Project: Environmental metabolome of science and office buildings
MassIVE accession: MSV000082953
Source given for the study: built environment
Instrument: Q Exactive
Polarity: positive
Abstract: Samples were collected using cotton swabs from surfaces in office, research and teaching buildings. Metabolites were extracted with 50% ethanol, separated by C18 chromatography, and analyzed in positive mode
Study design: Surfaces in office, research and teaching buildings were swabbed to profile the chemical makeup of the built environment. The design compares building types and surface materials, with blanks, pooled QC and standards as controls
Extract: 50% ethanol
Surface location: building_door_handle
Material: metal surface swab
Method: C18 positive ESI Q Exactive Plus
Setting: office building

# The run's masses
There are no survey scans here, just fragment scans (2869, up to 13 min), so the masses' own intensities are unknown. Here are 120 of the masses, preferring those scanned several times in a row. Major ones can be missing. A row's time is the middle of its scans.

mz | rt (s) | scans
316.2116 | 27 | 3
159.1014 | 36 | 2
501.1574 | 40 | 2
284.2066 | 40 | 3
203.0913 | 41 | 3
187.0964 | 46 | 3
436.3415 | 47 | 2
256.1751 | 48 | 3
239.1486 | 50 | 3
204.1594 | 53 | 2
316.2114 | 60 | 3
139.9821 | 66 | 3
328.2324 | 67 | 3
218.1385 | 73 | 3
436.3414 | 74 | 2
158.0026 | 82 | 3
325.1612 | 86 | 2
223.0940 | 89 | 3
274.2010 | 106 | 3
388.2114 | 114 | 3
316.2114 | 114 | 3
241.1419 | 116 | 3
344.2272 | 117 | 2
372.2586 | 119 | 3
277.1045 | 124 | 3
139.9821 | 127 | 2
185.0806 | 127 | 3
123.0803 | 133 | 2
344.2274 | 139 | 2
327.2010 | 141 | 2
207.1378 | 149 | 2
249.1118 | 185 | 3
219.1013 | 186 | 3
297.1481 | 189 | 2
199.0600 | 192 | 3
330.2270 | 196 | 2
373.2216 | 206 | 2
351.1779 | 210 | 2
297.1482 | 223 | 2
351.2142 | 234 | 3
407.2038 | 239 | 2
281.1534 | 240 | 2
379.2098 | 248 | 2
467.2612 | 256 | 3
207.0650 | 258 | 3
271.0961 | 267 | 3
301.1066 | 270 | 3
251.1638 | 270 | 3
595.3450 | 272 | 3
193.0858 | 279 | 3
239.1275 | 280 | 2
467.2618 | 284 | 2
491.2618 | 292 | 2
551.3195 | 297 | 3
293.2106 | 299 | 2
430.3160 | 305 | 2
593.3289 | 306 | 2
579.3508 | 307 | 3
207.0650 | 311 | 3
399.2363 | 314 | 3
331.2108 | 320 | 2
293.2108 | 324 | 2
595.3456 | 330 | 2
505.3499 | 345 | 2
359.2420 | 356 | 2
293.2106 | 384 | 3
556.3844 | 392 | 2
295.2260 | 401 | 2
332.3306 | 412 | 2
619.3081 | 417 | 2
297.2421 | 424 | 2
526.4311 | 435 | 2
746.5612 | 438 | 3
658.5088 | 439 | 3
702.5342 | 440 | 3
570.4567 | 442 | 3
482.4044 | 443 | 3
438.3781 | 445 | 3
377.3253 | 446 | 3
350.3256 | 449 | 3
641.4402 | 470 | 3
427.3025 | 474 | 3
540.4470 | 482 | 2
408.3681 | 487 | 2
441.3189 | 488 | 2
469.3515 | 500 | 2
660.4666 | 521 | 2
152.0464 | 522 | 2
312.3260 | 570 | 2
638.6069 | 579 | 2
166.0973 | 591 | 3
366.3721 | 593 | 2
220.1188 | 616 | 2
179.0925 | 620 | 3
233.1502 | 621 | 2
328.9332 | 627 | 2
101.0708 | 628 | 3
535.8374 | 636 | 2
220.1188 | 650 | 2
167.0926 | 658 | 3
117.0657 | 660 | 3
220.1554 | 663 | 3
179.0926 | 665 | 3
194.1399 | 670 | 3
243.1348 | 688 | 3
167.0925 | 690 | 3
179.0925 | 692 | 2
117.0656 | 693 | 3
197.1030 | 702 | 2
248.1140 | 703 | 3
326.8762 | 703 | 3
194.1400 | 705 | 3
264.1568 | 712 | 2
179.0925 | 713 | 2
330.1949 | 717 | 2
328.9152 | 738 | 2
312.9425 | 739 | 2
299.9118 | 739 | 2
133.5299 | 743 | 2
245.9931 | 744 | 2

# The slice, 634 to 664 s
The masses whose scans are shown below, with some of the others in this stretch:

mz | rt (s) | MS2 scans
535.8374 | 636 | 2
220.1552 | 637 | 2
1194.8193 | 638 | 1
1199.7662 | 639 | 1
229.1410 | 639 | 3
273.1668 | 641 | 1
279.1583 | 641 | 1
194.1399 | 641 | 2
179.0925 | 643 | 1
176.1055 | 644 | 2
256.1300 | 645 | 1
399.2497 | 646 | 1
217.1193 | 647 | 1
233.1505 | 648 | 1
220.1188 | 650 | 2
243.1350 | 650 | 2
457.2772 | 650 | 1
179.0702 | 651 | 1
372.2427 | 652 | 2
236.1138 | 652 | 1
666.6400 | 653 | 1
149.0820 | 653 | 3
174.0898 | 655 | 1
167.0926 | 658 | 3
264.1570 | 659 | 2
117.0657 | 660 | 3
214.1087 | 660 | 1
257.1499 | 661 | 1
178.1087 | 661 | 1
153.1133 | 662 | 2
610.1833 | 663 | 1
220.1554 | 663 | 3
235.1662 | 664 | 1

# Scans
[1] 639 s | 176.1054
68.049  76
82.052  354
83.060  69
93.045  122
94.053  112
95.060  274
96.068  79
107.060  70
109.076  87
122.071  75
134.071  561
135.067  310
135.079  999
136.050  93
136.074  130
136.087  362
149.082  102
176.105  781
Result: Fragments with one fitting formula: 149.082 C7H9N4+, 136.087 C7H10N3+, 135.067 C6H7N4+, 134.071 C7H8N3+, 122.071 C6H8N3+, 109.076 C6H9N2+, 107.060 C6H7N2+, 68.049 C4H6N+.

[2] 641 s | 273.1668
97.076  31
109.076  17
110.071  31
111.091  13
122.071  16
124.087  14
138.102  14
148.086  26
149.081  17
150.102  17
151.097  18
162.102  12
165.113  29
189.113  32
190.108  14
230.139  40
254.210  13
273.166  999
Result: Best ion formula, uncertain: C12H26NaO5+. Another ion of the same compound would help confirm this.

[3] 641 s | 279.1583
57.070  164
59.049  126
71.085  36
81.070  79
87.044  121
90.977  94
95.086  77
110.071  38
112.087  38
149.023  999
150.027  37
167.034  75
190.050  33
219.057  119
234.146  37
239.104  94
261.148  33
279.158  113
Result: C16H23O4+; most likely C16H22O4 as [M+H]+. No structure assigned. (p = 0.81). Likely class: Benzene and substituted derivatives.
Structure candidates for C16H22O4 [M+H]+, most likely first:
- 25% Octyl hydrogen phthalate, CCCCCCCCOC(=O)c1ccccc1C(=O)O
- 5% Diisobutyl phthalate, CC(C)COC(=O)c1ccccc1C(=O)OCC(C)C
- 5% MEHP, CCCCC(CC)COC(=O)c1ccccc1C(=O)O
- 65% something else
Peak assignments:
- 57.070 C4H9+
- 59.049 C3H7O+
- 81.070 C6H9+
- 87.044 C4H7O2+
- 95.086 C7H11+
- 149.023 C8H5O3+
- 167.034 C8H7O4+
- 279.158 C16H23O4+ precursor

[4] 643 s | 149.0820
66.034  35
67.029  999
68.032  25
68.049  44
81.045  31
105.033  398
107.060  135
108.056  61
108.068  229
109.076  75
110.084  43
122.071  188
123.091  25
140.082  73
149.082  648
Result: C7H9N4+; most likely C7H8N4 as [M+H]+. No structure assigned. (p = 0.80).
Structure candidates for C7H8N4 [M+H]+, most likely first:
- 9% (4,6-Dimethylpyrimidin-2-yl)cyanamide, Cc1cc(C)nc(NC#N)n1
- 9% (2,6-dimethylpyrimidin-4-yl)cyanamide, Cc1cc(NC#N)nc(C)n1
- 6% 5,7-dimethyl-[1,2,4]triazolo[1,5-a]pyrimidine, Cc1cc(C)n2ncnc2n1
- 76% something else
Peak assignments:
- 67.029 C3H3N2+ (C4H6N2 lost)
- 68.049 C4H6N+ (C3H3N3 lost)
- 107.060 C6H7N2+ (CH2N2 lost)
- 108.056 C5H6N3+ (C2H3N lost)
- 108.068 C6H8N2+•
- 109.076 C6H9N2+ (CN2 lost)
- 122.071 C6H8N3+ (HCN lost)
- 149.082 C7H9N4+ precursor

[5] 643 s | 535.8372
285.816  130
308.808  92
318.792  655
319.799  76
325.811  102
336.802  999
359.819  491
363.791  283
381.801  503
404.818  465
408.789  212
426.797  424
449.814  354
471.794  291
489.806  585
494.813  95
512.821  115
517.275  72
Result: Reads as inorganic or metal-containing ion. (p = 0.80)

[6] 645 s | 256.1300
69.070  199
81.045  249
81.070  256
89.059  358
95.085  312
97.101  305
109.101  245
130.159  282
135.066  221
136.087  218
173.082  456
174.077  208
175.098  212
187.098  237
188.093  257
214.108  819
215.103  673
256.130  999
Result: Fragments with one fitting formula: 174.077 C8H8N5+, 173.082 C9H9N4+, 136.087 C7H10N3+, 135.066 C6H7N4+, 130.159 C8H20N+, 109.101 C8H13+, 97.101 C7H13+, 95.085 C7H11+, 89.059 C4H9O2+, 81.070 C6H9+, 81.045 C4H5N2+, 69.070 C5H9+. Commonly read as 89.059 (polyethylene glycol unit), though other structures fit.

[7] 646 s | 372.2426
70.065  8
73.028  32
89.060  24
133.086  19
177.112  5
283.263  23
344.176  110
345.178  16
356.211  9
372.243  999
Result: Best ion formula, uncertain: C25H30N3+.

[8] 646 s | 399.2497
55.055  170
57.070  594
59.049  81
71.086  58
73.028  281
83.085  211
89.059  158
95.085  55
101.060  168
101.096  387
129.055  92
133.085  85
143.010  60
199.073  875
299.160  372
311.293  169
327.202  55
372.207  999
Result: [M+H]+ of C18H39O7P: Tri(butoxyethyl)phosphate, CCCCOCCOP(=O)(OCCOCCCC)OCCOCCCC. (p = 0.93). Likely class: Organic phosphoric acids and derivatives.
Structure candidates for C18H39O7P [M+H]+, most likely first:
- 93% Tri(butoxyethyl)phosphate, CCCCOCCOP(=O)(OCCOCCCC)OCCOCCCC
- 7% something else
Peak assignments:
- 55.055 C4H7+
- 57.070 C4H9+ (*CCCC)
- 59.049 C3H7O+
- 71.086 C5H11+
- 73.028 C3H5O2+
- 83.085 C6H11+
- 89.059 C4H9O2+
- 95.085 C7H11+
- 101.060 C5H9O2+
- 101.096 C6H13O+ (*CCOCCCC)
- 129.055 C6H9O3+
- 133.085 C6H13O3+
- 143.010 C2H8O5P+
- 199.073 C6H16O5P+

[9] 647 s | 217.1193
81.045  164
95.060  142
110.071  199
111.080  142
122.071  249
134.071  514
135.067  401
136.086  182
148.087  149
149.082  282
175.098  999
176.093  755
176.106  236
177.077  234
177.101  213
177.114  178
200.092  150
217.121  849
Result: Best ion formula, uncertain: C10H13N6+. (p = 0.74).
Peak assignments:
- 81.045 C4H5N2+
- 95.060 C5H7N2+
- 110.071 C5H8N3+
- 122.071 C6H8N3+ (C4H5N3 lost)
- 134.071 C7H8N3+ (C3H5N3 lost)
- 135.067 C6H7N4+ (C4H6N2 lost)
- 136.086 C7H10N3+ (C3H3N3 lost)
- 148.087 C8H10N3+ (C2H3N3 lost)
- 149.082 C7H9N4+ (C3H4N2 lost)
- 175.098 C9H11N4+ (CH2N2 lost)
- 176.093 C8H10N5+ (C2H3N lost)
- 176.106 C9H12N4+•
- 177.101 C8H11N5+•
- 200.092 C10H10N5+ (NH3 lost)
- 217.121 C10H13N6+ precursor

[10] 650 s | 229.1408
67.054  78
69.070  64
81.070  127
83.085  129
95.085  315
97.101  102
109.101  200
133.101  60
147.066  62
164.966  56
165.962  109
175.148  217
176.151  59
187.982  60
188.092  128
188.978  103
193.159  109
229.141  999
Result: No confident match or formula.

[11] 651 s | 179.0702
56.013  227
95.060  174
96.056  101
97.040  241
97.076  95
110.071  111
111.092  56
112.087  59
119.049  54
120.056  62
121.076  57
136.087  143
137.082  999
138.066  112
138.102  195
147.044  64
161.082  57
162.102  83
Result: Best ion formula, uncertain: C10H11O3+. The call may need more than this one scan. Much of the strong signal is not assigned to this ion.

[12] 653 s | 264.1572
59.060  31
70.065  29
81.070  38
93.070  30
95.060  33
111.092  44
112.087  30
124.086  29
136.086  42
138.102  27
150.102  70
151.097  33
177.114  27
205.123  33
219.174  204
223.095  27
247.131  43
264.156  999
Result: Precursor loses NH3 to 247.131. Fragments with one fitting formula: 112.087 C5H10N3+, 111.092 C6H11N2+, 93.070 C7H9+, 81.070 C6H9+, 70.065 C4H8N+, 59.060 C2H7N2+.

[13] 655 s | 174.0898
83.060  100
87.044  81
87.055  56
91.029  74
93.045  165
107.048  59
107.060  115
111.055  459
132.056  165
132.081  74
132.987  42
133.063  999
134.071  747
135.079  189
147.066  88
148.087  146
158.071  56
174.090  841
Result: Fragments with one fitting formula: 158.071 C9H8N3+, 147.066 C7H7N4+, 134.071 C7H8N3+, 132.081 C9H10N+, 132.056 C7H6N3+, 107.060 C6H7N2+.

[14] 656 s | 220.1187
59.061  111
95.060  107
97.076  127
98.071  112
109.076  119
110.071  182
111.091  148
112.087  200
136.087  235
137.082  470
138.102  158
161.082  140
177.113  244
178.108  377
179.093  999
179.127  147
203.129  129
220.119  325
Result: Best ion formula, uncertain: C10H14N5O+. (p = 0.69).
Peak assignments:
- 59.061 C2H7N2+
- 95.060 C5H7N2+
- 97.076 C5H9N2+
- 98.071 C4H8N3+
- 109.076 C6H9N2+
- 110.071 C5H8N3+
- 111.091 C6H11N2+
- 112.087 C5H10N3+
- 136.087 C7H10N3+ (C3H4N2O lost)
- 137.082 C6H9N4+ (C4H5NO lost)
- 138.102 C7H12N3+ (C3H2N2O lost)
- 161.082 C8H9N4+ (C2H5NO lost)
- 178.108 C8H12N5+ (C2H2O lost)
- 179.093 C8H11N4O+ (C2H3N lost)
- 220.119 C10H14N5O+ precursor

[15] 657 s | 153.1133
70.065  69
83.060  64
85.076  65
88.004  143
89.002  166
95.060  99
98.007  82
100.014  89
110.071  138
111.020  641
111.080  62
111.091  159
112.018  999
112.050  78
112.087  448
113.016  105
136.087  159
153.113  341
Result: Ion formula C7H13N4+; adduct and structure open. Much of the strong signal is not assigned to this ion.

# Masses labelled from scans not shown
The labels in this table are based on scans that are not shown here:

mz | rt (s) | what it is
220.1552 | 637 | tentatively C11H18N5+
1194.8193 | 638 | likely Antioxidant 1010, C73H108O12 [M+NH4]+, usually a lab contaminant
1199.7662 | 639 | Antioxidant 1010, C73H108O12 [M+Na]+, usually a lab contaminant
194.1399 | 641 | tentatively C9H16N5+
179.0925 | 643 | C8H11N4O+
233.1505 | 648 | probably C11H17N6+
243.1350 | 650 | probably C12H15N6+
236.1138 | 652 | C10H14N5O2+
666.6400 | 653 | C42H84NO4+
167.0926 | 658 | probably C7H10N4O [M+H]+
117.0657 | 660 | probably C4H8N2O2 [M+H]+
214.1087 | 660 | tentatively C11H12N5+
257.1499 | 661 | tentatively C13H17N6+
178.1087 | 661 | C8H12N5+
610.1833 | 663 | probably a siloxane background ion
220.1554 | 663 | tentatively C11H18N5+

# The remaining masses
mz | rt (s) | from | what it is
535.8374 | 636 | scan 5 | probably an inorganic or metal-containing ion
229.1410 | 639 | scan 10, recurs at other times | no label (perhaps background, or a peak's tail)
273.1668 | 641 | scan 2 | tentatively C12H26NaO5+
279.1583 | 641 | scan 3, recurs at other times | probably C16H22O4 [M+H]+ (perhaps background, or a peak's tail)
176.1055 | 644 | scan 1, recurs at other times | no label (perhaps background, or a peak's tail)
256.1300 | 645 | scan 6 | no label
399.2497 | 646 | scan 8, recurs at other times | Tri(butoxyethyl)phosphate, C18H39O7P [M+H]+, usually a lab contaminant (perhaps background, or a peak's tail)
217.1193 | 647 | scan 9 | tentatively C10H13N6+
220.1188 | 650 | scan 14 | tentatively C10H14N5O+
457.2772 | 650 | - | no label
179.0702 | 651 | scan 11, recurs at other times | tentatively C10H11O3+ (the spectrum may be mixed) (perhaps background, or a peak's tail)
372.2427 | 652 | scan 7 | tentatively C25H30N3+
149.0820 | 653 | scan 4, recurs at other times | probably C7H8N4 [M+H]+ (perhaps background, or a peak's tail)
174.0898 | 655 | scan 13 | no label
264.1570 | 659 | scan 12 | no label
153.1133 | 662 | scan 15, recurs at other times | probably C7H13N4+ (the spectrum may be mixed) (perhaps background, or a peak's tail)
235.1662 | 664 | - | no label